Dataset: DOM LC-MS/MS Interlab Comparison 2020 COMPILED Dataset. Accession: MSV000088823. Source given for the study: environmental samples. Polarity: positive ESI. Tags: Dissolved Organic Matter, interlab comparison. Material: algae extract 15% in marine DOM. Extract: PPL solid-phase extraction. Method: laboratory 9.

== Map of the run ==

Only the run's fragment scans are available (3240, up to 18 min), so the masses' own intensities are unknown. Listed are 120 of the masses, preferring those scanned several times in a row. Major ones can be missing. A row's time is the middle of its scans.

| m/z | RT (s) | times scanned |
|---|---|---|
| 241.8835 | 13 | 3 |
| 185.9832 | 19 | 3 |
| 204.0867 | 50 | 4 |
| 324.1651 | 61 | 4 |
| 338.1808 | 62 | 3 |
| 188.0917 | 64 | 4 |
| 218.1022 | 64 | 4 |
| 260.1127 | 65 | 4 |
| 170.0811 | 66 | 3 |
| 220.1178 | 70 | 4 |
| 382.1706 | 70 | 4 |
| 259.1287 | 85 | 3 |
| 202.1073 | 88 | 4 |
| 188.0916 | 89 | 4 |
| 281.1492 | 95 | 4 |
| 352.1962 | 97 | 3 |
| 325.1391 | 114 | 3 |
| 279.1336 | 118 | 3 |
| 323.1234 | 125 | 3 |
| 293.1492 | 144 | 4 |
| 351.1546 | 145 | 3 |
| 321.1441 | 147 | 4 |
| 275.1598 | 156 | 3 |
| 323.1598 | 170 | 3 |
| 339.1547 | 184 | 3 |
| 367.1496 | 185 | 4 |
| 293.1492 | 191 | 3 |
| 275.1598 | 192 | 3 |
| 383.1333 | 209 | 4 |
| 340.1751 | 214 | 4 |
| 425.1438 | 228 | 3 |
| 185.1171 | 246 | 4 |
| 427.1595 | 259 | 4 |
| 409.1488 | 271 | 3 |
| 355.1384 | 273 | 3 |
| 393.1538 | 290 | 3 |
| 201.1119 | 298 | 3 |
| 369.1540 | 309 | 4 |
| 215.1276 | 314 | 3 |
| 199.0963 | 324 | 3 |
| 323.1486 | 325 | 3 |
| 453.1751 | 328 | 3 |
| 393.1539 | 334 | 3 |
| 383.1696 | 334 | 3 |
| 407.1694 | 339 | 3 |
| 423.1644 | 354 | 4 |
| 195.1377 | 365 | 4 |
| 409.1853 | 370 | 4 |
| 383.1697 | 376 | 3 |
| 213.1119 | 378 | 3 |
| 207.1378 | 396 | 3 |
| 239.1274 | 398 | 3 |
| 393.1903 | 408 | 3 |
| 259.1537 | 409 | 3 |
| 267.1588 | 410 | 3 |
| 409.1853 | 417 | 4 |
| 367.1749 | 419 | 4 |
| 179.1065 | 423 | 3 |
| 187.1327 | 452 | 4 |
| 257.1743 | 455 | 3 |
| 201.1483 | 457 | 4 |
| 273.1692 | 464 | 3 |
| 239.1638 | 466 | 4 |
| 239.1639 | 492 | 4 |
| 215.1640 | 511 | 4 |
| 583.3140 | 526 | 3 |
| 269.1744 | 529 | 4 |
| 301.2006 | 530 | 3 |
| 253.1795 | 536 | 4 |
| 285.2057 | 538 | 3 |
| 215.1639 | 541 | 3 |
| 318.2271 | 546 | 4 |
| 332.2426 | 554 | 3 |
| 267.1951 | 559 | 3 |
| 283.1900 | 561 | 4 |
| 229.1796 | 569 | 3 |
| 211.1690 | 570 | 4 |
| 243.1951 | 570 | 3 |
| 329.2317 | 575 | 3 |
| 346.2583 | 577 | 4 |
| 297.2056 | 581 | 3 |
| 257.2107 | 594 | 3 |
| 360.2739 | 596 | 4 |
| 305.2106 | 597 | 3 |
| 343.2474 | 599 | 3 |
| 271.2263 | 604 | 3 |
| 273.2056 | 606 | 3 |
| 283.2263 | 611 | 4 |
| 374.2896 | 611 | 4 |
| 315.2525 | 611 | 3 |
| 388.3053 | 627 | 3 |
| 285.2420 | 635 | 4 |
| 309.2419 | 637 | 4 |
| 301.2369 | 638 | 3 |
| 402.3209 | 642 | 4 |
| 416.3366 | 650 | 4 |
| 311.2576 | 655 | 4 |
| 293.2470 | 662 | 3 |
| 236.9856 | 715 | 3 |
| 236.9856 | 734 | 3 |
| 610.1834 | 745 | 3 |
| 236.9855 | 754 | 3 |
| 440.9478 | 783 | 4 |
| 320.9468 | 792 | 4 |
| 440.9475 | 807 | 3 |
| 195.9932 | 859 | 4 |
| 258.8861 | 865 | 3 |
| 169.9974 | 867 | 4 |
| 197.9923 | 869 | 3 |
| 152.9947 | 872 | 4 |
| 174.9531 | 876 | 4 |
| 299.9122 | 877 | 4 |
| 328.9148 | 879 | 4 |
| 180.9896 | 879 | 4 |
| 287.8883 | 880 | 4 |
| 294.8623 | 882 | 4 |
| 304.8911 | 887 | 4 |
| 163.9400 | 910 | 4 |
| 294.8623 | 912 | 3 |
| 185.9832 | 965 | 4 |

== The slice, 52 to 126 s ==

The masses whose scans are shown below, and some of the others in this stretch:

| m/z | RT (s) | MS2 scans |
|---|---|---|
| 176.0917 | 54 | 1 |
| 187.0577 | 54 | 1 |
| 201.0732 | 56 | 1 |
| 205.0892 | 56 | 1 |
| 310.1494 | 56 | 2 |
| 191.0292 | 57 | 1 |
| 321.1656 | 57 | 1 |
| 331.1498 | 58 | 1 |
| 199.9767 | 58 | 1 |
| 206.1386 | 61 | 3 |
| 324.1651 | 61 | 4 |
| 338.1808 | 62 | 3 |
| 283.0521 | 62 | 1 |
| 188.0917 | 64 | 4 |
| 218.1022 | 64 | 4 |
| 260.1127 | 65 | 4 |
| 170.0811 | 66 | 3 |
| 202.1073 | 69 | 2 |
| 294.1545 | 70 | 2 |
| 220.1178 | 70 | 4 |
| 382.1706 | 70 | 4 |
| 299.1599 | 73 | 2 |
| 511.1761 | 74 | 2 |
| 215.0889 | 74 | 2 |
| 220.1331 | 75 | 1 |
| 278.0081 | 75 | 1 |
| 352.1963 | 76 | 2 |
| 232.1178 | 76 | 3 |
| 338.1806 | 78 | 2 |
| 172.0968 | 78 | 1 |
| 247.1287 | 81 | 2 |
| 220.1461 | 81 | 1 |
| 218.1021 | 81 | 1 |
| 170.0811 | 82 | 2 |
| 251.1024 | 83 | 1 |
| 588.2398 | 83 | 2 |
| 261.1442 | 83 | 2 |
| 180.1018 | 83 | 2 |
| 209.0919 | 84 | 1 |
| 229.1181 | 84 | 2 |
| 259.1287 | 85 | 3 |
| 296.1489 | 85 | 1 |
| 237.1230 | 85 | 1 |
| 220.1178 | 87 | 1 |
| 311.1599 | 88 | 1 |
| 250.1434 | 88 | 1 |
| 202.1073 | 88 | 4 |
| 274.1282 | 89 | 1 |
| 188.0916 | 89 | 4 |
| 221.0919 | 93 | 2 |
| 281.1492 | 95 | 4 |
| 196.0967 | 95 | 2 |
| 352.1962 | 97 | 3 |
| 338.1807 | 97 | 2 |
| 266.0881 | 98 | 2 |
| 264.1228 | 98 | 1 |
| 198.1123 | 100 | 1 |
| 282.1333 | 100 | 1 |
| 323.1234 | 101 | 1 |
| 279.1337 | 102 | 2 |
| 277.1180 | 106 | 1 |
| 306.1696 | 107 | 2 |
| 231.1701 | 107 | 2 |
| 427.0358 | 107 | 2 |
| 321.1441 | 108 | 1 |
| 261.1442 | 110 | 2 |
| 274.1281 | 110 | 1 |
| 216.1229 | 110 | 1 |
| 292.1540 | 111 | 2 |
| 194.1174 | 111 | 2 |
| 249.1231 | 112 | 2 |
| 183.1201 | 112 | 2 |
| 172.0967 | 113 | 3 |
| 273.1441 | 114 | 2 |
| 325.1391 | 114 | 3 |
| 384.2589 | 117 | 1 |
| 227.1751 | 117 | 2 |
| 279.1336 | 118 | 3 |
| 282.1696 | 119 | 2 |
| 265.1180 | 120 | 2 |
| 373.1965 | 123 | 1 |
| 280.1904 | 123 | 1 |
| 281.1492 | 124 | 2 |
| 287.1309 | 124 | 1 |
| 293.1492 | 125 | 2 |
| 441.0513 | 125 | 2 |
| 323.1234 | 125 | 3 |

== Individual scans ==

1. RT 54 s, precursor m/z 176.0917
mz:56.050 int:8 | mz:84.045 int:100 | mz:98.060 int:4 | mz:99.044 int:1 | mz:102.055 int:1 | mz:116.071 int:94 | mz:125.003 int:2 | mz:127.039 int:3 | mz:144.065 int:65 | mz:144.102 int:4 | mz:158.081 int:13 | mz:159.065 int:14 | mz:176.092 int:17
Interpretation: Tentatively dimethyl 2-aminopentanedioate, COC(=O)CCC(N)C(=O)OC (C7H13NO4, [M+H]+). Estimated probability 0.70. Likely class: Carboxylic acids and derivatives.
Candidates for C7H13NO4 [M+H]+, with the chance of each: dimethyl 2-aminopentanedioate, COC(=O)CCC(N)C(=O)OC 70%; none of these 30%
Fragment ions: 56.050: C3H6N+; 84.045: C4H6NO+ (loss of C3H8O3); 116.071: C5H10NO2+ (loss of C2H4O2); 144.065: C6H10NO3+ (loss of CH4O); 158.081: C7H12NO3+ (loss of H2O); 159.065: C7H11O4+ (loss of NH3); 176.092: precursor

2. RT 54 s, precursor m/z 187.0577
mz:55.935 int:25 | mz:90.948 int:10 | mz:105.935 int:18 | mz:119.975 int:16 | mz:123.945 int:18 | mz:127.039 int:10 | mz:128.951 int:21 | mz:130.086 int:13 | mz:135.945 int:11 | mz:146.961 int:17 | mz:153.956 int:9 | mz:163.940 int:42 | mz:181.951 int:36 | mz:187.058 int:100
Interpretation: Reads as inorganic or metal-containing ion. Estimated probability 0.80.

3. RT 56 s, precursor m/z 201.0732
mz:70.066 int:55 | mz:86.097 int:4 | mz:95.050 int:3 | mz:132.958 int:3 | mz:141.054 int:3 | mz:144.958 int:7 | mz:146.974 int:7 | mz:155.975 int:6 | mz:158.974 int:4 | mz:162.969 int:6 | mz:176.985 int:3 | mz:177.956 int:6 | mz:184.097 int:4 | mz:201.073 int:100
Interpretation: Unassigned.

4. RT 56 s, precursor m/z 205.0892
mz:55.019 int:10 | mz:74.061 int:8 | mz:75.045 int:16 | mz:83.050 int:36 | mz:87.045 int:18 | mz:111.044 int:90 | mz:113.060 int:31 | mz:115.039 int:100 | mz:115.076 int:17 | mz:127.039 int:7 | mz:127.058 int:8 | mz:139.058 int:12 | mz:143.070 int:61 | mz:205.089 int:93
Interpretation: Ion formula probably C9H17O3S+. Estimated probability 0.60.
Candidates for C9H17O3S [M]+, with the chance of each: COC(=O)CCC(=O)CC[S+](C)C (in silico) 14%; none of these 86%
Fragment ions: 55.019: C3H3O+; 75.045: C3H7O2+; 83.050: C5H7O+; 87.045: C4H7O2+; 111.044: C6H7O2+; 113.060: C6H9O2+ (loss of C3H8OS); 115.039: C5H7O3+ (loss of C4H10S); 115.076: C6H11O2+ (loss of C3H6OS); 127.039: C6H7O3+; 127.058: C7H11S+ (loss of C2H6O3); 139.058: C8H11S+; 143.070: C7H11O3+ (loss of C2H6S); 205.089: precursor

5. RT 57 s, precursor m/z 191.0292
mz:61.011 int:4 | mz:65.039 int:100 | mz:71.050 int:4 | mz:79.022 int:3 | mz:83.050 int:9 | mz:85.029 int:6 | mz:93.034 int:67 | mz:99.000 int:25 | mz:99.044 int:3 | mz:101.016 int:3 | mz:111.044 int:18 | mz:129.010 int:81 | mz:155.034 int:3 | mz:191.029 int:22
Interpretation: Unknown.

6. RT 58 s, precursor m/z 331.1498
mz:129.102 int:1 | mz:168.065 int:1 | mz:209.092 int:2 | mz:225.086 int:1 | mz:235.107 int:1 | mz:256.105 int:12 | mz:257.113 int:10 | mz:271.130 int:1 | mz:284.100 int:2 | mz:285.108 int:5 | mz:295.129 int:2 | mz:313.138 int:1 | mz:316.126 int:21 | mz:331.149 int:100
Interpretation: C14H23N2O7+; most likely C14H22N2O7 as [M+H]+. No structure assigned. Estimated probability 1.00.
Fragment ions: 168.065: C8H10NO3+; 209.092: C10H13N2O3+; 256.105: C11H16N2O5+•; 257.113: C11H17N2O5+ (loss of C3H6O2); 285.108: C12H17N2O6+ (loss of C2H6O); 295.129: C14H19N2O5+ (loss of 2 H2O); 331.149: precursor

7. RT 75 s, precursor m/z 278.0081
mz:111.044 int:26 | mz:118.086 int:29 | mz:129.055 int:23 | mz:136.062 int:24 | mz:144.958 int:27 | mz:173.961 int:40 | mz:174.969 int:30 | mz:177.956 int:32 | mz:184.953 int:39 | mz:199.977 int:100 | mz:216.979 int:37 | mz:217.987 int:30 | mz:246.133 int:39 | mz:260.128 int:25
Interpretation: Reads as inorganic or metal-containing ion. Estimated probability 0.80.

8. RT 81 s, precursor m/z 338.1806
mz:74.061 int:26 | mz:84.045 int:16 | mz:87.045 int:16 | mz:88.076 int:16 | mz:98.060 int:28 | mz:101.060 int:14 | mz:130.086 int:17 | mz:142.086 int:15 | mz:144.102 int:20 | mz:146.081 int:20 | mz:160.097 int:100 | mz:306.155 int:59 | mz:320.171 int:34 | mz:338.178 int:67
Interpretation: C14H28NO8+; most likely C14H27NO8 as [M+H]+. No structure assigned. Estimated probability 0.95. Likely class: Organooxygen compounds.
Fragment ions: 74.061: C3H8NO+; 84.045: C4H6NO+; 87.045: C4H7O2+; 88.076: C4H10NO+; 98.060: C5H8NO+; 101.060: C5H9O2+; 130.086: C6H12NO2+; 142.086: C7H12NO2+; 144.102: C7H14NO2+; 146.081: C6H12NO3+; 160.097: C7H14NO3+; 306.155: C13H24NO7+ (loss of CH4O); 320.171: C14H26NO7+ (loss of H2O); 338.178: precursor

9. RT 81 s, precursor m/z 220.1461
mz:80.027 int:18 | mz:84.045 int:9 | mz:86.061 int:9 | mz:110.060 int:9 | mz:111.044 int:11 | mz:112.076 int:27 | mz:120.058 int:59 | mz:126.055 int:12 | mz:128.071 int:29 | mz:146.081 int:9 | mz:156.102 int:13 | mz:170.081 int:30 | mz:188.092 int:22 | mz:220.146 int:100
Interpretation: Ion formula probably C11H23ClNO+. The call may need more than this one scan.

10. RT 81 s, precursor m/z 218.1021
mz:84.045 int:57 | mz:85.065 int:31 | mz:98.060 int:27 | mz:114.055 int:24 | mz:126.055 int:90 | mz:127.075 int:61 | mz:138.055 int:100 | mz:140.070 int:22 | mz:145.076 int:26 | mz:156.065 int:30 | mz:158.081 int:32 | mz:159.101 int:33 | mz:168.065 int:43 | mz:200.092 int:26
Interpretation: Ion formula C9H16NO5+; adduct and structure open. Estimated probability 1.00.
Fragment ions: 84.045: C4H6NO+; 85.065: C5H9O+; 98.060: C5H8NO+; 114.055: C5H8NO2+; 126.055: C6H8NO2+ (loss of C3H8O3); 127.075: C7H11O2+ (loss of C2H5NO3); 138.055: C7H8NO2+; 140.070: C7H10NO2+ (loss of C2H6O3); 156.065: C7H10NO3+ (loss of C2H6O2); 158.081: C7H12NO3+ (loss of C2H4O2); 159.101: C8H15O3+ (loss of CHNO2); 168.065: C8H10NO3+; 200.092: C9H14NO4+ (loss of H2O)

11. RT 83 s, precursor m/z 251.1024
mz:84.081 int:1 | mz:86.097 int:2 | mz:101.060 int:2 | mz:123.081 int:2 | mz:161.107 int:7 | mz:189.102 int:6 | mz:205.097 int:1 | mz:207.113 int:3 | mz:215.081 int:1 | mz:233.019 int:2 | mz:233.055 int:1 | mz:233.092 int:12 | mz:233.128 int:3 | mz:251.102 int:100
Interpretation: Ion formula C12H15N2O4+; adduct and structure open. Estimated probability 1.00.
Fragment ions: 84.081: C5H10N+; 101.060: C5H9O2+; 123.081: C8H11O+; 161.107: C10H13N2+ (loss of C2H2O4); 189.102: C11H13N2O+ (loss of CH2O3); 205.097: C11H13N2O2+ (loss of CH2O2); 207.113: C11H15N2O2+ (loss of CO2); 215.081: C12H11N2O2+ (loss of 2 H2O); 233.092: C12H13N2O3+ (loss of H2O); 251.102: precursor

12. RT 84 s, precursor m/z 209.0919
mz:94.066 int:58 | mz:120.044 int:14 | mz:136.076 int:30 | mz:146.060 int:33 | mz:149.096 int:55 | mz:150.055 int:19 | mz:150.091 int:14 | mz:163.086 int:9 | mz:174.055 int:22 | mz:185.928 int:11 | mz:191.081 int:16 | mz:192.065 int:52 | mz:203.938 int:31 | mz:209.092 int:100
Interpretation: Level 3: C10H12N2O3 | [M+H]+ | Kynurenine or isomer | Nc1ccccc1C(=O)CC(N)C(=O)O.
Fragment ions: 94.066: C6H8N+; 120.044: C7H6NO+ (loss of C3H7NO2); 136.076: C8H10NO+ (loss of C2H3NO2); 146.060: C9H8NO+ (loss of CH5NO2); 150.055: C8H8NO2+ (loss of C2H5NO); 163.086: C9H11N2O+ (loss of CH2O2); 174.055: C10H8NO2+ (loss of H2O + NH3); 192.065: C10H10NO3+ (loss of NH3); 209.092: precursor

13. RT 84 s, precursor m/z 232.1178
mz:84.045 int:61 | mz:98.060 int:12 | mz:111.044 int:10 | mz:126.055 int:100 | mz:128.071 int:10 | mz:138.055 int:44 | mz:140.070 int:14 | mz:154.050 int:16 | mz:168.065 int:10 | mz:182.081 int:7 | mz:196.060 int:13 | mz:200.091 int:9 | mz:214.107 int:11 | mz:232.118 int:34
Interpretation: Ion formula C10H18NO5+; adduct and structure open. Estimated probability 1.00.
Fragment ions: 84.045: C4H6NO+; 98.060: C5H8NO+; 111.044: C6H7O2+; 126.055: C6H8NO2+; 128.071: C6H10NO2+; 138.055: C7H8NO2+; 140.070: C7H10NO2+ (loss of C3H8O3); 154.050: C7H8NO3+; 168.065: C8H10NO3+; 182.081: C9H12NO3+; 200.091: C9H14NO4+ (loss of CH4O); 214.107: C10H16NO4+ (loss of H2O); 232.118: precursor

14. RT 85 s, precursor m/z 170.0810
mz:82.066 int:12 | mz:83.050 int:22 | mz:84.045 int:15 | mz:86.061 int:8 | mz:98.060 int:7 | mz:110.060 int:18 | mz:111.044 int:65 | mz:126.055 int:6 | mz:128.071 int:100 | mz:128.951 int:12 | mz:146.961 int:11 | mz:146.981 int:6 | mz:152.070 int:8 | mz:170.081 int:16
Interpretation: Ion formula C8H12NO3+; adduct and structure open. May be an in-source fragment. Estimated probability 1.00.
Fragment ions: 82.066: C5H8N+ (loss of C3H4O3); 83.050: C5H7O+ (loss of C3H5NO2); 84.045: C4H6NO+ (loss of C4H6O2); 86.061: C4H8NO+ (loss of C4H4O2); 98.060: C5H8NO+ (loss of C3H4O2); 110.060: C6H8NO+ (loss of C2H4O2); 111.044: C6H7O2+ (loss of C2H5NO); 126.055: C6H8NO2+ (loss of C2H4O); 128.071: C6H10NO2+ (loss of C2H2O); 152.070: C8H10NO2+ (loss of H2O); 170.081: precursor

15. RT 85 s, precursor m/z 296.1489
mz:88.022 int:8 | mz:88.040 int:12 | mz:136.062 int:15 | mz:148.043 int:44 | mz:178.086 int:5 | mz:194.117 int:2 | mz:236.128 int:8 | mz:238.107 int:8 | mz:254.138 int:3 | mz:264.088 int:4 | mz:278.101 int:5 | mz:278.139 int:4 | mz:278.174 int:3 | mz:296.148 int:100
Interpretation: Ion formula probably C15H22NO5+.

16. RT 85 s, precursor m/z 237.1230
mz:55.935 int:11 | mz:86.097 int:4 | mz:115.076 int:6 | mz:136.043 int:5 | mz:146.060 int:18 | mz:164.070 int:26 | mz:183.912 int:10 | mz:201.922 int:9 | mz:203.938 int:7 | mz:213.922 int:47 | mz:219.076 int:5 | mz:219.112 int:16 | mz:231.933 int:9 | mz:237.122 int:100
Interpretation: Ion formula probably C12H17N2O3+.

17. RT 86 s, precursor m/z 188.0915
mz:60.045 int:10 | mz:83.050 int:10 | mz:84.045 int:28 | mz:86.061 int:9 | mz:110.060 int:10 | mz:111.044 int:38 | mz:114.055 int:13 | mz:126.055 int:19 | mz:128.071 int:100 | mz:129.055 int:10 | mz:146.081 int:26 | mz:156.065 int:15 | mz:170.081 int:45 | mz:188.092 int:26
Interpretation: Ion formula C8H14NO4+; adduct and structure open. Estimated probability 1.00. Likely class: Organooxygen compounds. May be an in-source fragment.
Fragment ions: 60.045: C2H6NO+; 83.050: C5H7O+; 84.045: C4H6NO+; 86.061: C4H8NO+; 110.060: C6H8NO+ (loss of C2H6O3); 111.044: C6H7O2+ (loss of C2H7NO2); 114.055: C5H8NO2+ (loss of C3H6O2); 126.055: C6H8NO2+ (loss of C2H6O2); 128.071: C6H10NO2+ (loss of C2H4O2); 129.055: C6H9O3+ (loss of C2H5NO); 146.081: C6H12NO3+ (loss of C2H2O); 156.065: C7H10NO3+ (loss of CH4O); 170.081: C8H12NO3+ (loss of H2O); 188.092: precursor

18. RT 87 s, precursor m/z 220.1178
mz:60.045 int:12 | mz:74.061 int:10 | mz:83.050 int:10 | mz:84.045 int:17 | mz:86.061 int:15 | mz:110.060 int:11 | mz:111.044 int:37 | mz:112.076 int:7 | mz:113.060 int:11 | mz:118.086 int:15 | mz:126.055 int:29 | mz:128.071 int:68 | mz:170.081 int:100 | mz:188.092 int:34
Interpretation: C9H18NO5+; most likely C9H17NO5 as [M+H]+. No structure assigned. Estimated probability 0.96. Likely class: Organooxygen compounds.
Fragment ions: 60.045: C2H6NO+; 74.061: C3H8NO+; 83.050: C5H7O+; 84.045: C4H6NO+; 86.061: C4H8NO+; 110.060: C6H8NO+; 111.044: C6H7O2+; 112.076: C6H10NO+; 113.060: C6H9O2+; 118.086: C5H12NO2+; 126.055: C6H8NO2+; 128.071: C6H10NO2+ (loss of C3H8O3); 170.081: C8H12NO3+; 188.092: C8H14NO4+ (loss of CH4O)

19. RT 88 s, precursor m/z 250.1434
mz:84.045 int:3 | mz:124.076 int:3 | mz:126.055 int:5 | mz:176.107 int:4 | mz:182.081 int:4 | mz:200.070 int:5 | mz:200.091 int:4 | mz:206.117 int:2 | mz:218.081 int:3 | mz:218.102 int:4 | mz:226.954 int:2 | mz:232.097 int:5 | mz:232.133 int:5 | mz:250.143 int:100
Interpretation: Ion formula C14H20NO3+; adduct and structure open. Estimated probability 0.95.
Fragment ions: 84.045: C4H6NO+; 124.076: C7H10NO+; 126.055: C6H8NO2+; 176.107: C11H14NO+ (loss of C3H6O2); 182.081: C9H12NO3+ (loss of C5H8); 206.117: C12H16NO2+ (loss of C2H4O); 232.133: C14H18NO2+ (loss of H2O); 250.143: precursor

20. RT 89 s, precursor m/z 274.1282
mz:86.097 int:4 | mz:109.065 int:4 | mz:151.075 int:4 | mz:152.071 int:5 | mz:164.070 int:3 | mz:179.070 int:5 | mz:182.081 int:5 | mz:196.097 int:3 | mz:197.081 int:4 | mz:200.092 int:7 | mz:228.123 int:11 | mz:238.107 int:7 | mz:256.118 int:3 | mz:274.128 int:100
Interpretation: C12H20NO6+; most likely C12H19NO6 as [M+H]+. No structure assigned. Estimated probability 0.83.
Fragment ions: 86.097: C5H12N+; 109.065: C7H9O+; 151.075: C9H11O2+; 152.071: C8H10NO2+; 164.070: C9H10NO2+; 179.070: C10H11O3+; 182.081: C9H12NO3+ (loss of C3H8O3); 196.097: C10H14NO3+ (loss of C2H6O3); 197.081: C10H13O4+ (loss of C2H7NO2); 200.092: C9H14NO4+ (loss of C3H6O2); 228.123: C11H18NO4+ (loss of CH2O2); 238.107: C12H16NO4+ (loss of 2 H2O); 256.118: C12H18NO5+ (loss of H2O); 274.128: precursor

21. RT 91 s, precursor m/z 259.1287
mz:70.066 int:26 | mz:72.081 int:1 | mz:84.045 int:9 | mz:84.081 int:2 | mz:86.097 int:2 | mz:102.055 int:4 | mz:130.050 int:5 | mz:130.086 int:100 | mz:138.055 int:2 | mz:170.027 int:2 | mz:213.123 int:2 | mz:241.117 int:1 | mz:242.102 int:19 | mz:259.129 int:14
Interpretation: C11H19N2O5+; most likely C11H18N2O5 as [M+H]+. No structure assigned. Estimated probability 0.99.
Candidates for C11H18N2O5 [M+H]+, with the chance of each: COC(=O)C1CCCN1C(=O)CCC(N)C(=O)O (in silico) 14%; none of these 86%
Fragment ions: 70.066: C4H8N+; 84.045: C4H6NO+; 130.050: C5H8NO3+; 130.086: C6H12NO2+; 242.102: C11H16NO5+ (loss of NH3); 259.129: precursor

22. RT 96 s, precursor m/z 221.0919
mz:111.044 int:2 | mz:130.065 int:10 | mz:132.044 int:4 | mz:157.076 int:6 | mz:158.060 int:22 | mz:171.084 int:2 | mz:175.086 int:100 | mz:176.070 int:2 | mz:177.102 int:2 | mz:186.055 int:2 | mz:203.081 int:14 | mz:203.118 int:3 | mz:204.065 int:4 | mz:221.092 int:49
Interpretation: C11H13N2O3+; most likely C11H12N2O3 as [M+H]+. No structure assigned. Estimated probability 0.96.
Candidates for C11H12N2O3 [M+H]+, with the chance of each: Oxindolylalanine, NC(CC1C(=O)Nc2ccccc21)C(=O)O 52%; O=C(O)C1CC2c3ccccc3NOC2N1 4%; 2-(3-amino-2-oxo-3,4-dihydro-1H-quinolin-4-yl)acetic acid, NC1C(=O)Nc2ccccc2C1CC(=O)O 4%; O=C(O)C1CC2(O)c3ccccc3NC2N1 3%; none of these 37%
Fragment ions: 130.065: C9H8N+ (loss of C2H5NO3); 132.044: C8H6NO+ (loss of C3H7NO2); 157.076: C10H9N2+ (loss of CH2O2 + H2O); 158.060: C10H8NO+ (loss of CH5NO2); 175.086: C10H11N2O+ (loss of CH2O2); 203.081: C11H11N2O2+ (loss of H2O); 204.065: C11H10NO3+ (loss of NH3); 221.092: precursor

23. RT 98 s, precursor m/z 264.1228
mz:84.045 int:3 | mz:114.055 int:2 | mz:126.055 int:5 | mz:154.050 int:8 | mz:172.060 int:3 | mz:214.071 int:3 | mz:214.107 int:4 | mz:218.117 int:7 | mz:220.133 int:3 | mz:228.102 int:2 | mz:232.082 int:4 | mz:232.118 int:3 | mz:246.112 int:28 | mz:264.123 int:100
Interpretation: Ion formula C14H18NO4+; adduct and structure open. Estimated probability 1.00.
Fragment ions: 84.045: C4H6NO+; 114.055: C5H8NO2+; 126.055: C6H8NO2+; 154.050: C7H8NO3+; 172.060: C7H10NO4+ (loss of C7H8); 214.107: C10H16NO4+ (loss of C4H2); 218.117: C13H16NO2+ (loss of CH2O2); 220.133: C13H18NO2+ (loss of CO2); 228.102: C14H14NO2+ (loss of 2 H2O); 246.112: C14H16NO3+ (loss of H2O); 264.123: precursor

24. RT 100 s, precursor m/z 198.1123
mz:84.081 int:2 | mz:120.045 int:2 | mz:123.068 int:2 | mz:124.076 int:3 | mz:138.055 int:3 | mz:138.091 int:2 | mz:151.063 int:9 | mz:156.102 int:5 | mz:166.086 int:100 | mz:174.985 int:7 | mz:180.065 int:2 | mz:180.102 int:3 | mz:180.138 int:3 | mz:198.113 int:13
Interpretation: Ion formula C10H16NO3+; adduct and structure open. Estimated probability 1.00.
Fragment ions: 156.102: C8H14NO2+ (loss of C2H2O); 166.086: C9H12NO2+ (loss of CH4O); 198.113: precursor

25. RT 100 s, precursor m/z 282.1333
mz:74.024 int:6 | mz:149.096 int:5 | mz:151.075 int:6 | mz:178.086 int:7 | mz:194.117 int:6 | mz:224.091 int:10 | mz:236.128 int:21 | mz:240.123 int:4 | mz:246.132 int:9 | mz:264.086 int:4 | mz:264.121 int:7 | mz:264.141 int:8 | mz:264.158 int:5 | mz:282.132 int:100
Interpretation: Neutral losses: C2H2O to 240.123, CH2O2 to 236.128. Small ions: 149.096 C10H13O+, 74.024 C2H4NO2+.

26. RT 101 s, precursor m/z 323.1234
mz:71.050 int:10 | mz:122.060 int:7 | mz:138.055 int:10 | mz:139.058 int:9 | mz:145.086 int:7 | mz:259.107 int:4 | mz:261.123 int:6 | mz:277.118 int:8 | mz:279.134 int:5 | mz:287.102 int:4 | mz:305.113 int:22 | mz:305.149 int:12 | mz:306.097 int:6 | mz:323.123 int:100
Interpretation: Ion formula C15H19N2O6+; adduct and structure open. Estimated probability 0.98.
Fragment ions: 71.050: C4H7O+; 122.060: C7H8NO+; 138.055: C7H8NO2+; 145.086: C7H13O3+; 277.118: C14H17N2O4+ (loss of CH2O2); 279.134: C14H19N2O4+ (loss of CO2); 287.102: C15H15N2O4+ (loss of 2 H2O); 305.113: C15H17N2O5+ (loss of H2O); 323.123: precursor

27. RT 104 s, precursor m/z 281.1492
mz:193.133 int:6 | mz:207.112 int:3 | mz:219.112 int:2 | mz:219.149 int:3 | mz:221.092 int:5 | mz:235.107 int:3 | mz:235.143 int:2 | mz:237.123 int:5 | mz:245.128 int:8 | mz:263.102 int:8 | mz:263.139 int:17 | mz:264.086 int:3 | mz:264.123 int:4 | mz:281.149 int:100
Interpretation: Ion formula C14H21N2O4+; adduct and structure open. Estimated probability 0.97.
Fragment ions: 193.133: C11H17N2O+ (loss of C3H4O3); 207.112: C11H15N2O2+ (loss of C3H6O2); 219.112: C12H15N2O2+ (loss of C2H6O2); 219.149: C13H19N2O+ (loss of CH2O3); 221.092: C11H13N2O3+ (loss of C3H8O); 235.107: C12H15N2O3+ (loss of C2H6O); 237.123: C12H17N2O3+ (loss of C2H4O); 245.128: C14H17N2O2+ (loss of 2 H2O); 263.139: C14H19N2O3+ (loss of H2O); 264.123: C14H18NO4+ (loss of NH3); 281.149: precursor

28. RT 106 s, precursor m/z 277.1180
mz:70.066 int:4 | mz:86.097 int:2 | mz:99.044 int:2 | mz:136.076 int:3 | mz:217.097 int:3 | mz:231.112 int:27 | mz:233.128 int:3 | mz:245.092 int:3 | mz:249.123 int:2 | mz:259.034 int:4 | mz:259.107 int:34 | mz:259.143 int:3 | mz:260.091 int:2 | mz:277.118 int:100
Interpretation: Ion formula C14H17N2O4+; adduct and structure open. Estimated probability 1.00.
Fragment ions: 70.066: C4H8N+; 86.097: C5H12N+; 99.044: C5H7O2+; 136.076: C8H10NO+; 217.097: C12H13N2O2+ (loss of C2H4O2); 231.112: C13H15N2O2+ (loss of CH2O2); 233.128: C13H17N2O2+ (loss of CO2); 245.092: C13H13N2O3+ (loss of CH4O); 259.107: C14H15N2O3+ (loss of H2O); 277.118: precursor

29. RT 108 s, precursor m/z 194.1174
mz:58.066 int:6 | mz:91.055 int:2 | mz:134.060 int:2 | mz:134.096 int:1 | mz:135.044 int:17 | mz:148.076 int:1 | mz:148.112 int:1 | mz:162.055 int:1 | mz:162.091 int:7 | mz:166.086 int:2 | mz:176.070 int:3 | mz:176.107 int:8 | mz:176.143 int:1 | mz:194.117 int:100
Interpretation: Ion formula C11H16NO2+; adduct and structure open. Estimated probability 1.00.
Fragment ions: 58.066: C3H8N+; 91.055: C7H7+; 134.060: C8H8NO+ (loss of C3H8O); 134.096: C9H12N+ (loss of C2H4O2); 135.044: C8H7O2+ (loss of C3H9N); 148.076: C9H10NO+ (loss of C2H6O); 148.112: C10H14N+ (loss of CH2O2); 162.091: C10H12NO+ (loss of CH4O); 166.086: C9H12NO2+ (loss of C2H4); 176.107: C11H14NO+ (loss of H2O); 194.117: precursor

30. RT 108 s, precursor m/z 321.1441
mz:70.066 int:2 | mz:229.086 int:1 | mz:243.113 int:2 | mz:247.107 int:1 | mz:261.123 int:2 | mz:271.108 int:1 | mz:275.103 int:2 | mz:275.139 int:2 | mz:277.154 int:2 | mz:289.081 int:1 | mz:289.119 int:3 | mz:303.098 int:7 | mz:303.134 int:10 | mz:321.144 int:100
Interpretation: Ion formula C16H21N2O5+; adduct and structure open. Estimated probability 0.94.
Fragment ions: 70.066: C4H8N+; 229.086: C14H13O3+ (loss of C2H8N2O2); 243.113: C14H15N2O2+ (loss of C2H6O3); 247.107: C13H15N2O3+ (loss of C3H6O2); 271.108: C15H15N2O3+; 275.103: C14H15N2O4+ (loss of C2H6O); 289.119: C15H17N2O4+ (loss of CH4O); 303.134: C16H19N2O4+ (loss of H2O); 321.144: precursor

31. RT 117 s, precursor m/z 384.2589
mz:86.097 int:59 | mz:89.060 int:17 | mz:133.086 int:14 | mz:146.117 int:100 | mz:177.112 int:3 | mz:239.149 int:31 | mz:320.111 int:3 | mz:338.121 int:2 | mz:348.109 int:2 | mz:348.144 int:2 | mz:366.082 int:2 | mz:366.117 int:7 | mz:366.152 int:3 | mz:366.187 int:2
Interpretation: Ion formula probably C17H38NO8+. Estimated probability 0.68.
Fragment ions: 86.097: C5H12N+; 89.060: C4H9O2+; 133.086: C6H13O3+; 146.117: C7H16NO2+; 239.149: C10H23O6+

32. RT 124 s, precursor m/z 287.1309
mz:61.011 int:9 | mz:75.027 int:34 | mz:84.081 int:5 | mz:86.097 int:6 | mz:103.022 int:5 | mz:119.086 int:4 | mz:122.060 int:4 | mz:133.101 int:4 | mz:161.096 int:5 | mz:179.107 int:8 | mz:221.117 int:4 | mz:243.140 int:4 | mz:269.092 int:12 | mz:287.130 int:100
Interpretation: Small ions: 133.101 C10H13+, 119.086 C9H11+, 86.097 C5H12N+, 84.081 C5H10N+.

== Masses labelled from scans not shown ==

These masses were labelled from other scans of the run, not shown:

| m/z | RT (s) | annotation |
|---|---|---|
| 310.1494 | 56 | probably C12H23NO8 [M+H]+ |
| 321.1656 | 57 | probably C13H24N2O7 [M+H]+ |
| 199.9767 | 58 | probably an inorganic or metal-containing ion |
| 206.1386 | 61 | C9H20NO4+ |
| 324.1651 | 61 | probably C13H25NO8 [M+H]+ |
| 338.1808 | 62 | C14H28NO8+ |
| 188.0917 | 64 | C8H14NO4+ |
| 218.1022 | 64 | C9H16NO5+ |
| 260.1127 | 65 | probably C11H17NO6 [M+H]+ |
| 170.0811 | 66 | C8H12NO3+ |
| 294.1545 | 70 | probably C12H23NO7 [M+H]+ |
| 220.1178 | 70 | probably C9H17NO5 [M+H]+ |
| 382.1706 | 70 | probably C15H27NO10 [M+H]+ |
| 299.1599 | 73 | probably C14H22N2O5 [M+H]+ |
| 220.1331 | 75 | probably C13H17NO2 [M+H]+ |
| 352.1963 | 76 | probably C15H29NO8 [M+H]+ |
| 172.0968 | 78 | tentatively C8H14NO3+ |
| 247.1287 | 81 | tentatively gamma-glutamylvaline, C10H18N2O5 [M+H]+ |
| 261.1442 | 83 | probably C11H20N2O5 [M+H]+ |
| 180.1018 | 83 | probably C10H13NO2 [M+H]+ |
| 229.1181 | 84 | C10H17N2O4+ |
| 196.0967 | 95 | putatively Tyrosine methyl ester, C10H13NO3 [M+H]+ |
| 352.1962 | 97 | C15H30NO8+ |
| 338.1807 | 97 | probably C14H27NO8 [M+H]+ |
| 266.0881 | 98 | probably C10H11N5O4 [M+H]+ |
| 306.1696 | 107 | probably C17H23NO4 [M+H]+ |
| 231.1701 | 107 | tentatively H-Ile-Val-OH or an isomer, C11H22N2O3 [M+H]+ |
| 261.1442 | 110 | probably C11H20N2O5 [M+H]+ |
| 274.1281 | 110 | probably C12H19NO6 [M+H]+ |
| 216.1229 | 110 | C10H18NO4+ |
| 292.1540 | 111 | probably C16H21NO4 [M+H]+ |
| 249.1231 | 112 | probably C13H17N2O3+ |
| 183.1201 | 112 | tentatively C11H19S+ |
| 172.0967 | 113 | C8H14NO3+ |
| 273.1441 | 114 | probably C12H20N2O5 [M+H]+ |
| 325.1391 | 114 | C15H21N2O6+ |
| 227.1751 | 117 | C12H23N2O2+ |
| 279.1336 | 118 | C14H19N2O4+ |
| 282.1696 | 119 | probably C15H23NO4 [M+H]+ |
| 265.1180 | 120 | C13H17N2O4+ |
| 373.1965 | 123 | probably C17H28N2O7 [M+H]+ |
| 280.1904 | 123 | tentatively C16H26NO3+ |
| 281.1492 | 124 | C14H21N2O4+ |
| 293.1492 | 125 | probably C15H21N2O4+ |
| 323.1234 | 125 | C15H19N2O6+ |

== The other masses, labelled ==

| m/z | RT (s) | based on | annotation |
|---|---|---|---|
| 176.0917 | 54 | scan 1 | tentatively dimethyl 2-aminopentanedioate, C7H13NO4 [M+H]+ |
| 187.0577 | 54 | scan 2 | probably an inorganic or metal-containing ion |
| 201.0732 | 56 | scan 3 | unknown |
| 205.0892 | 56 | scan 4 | tentatively C9H17O3S+ |
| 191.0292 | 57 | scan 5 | unknown |
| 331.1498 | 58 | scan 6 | probably C14H22N2O7 [M+H]+ |
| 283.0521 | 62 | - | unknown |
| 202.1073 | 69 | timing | probably [M+H-H2O]+ of the molecule that gives 220.1178 (C9H17NO5) |
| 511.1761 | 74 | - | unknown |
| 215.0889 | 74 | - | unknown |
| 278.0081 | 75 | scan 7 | probably an inorganic or metal-containing ion |
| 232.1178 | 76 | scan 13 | C10H18NO5+ |
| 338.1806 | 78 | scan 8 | probably C14H27NO8 [M+H]+ |
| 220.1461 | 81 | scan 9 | tentatively C11H23ClNO+ |
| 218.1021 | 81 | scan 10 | C9H16NO5+ |
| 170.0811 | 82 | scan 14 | C8H12NO3+ |
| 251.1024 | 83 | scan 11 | C12H15N2O4+ |
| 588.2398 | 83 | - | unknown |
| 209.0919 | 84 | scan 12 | tentatively Kynurenine or an isomer, C10H12N2O3 [M+H]+ |
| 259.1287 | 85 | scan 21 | probably C11H18N2O5 [M+H]+ |
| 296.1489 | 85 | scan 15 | tentatively C15H22NO5+ |
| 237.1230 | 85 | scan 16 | tentatively C12H17N2O3+ |
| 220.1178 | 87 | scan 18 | probably C9H17NO5 [M+H]+ |
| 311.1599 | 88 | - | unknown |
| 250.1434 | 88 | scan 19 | C14H20NO3+ |
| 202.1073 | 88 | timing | probably [M+H-H2O]+ of the molecule that gives 220.1178 (C9H17NO5) |
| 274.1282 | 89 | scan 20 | probably C12H19NO6 [M+H]+ |
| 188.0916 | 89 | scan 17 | C8H14NO4+ |
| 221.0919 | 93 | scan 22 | probably C11H12N2O3 [M+H]+ |
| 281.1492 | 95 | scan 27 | C14H21N2O4+ |
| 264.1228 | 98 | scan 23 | C14H18NO4+ |
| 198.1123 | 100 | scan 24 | C10H16NO3+ |
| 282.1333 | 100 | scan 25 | unknown |
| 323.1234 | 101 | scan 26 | C15H19N2O6+ |
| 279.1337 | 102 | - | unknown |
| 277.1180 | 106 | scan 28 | C14H17N2O4+ |
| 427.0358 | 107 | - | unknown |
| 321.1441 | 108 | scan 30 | C16H21N2O5+ |
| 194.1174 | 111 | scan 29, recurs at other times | C11H16NO2+ (perhaps background, or a peak's tail) |
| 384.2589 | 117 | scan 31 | tentatively C17H38NO8+ |
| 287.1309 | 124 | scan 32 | unknown |
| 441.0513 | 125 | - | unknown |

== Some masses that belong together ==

- At 70 s, 2 masses probably come from one molecule, C9H17NO5: 220.1178 [M+H]+ and 202.1073 [M+H-H2O]+.
- At 87 s, 2 masses probably come from one molecule, C9H17NO5: 220.1178 [M+H]+ and 202.1073 [M+H-H2O]+.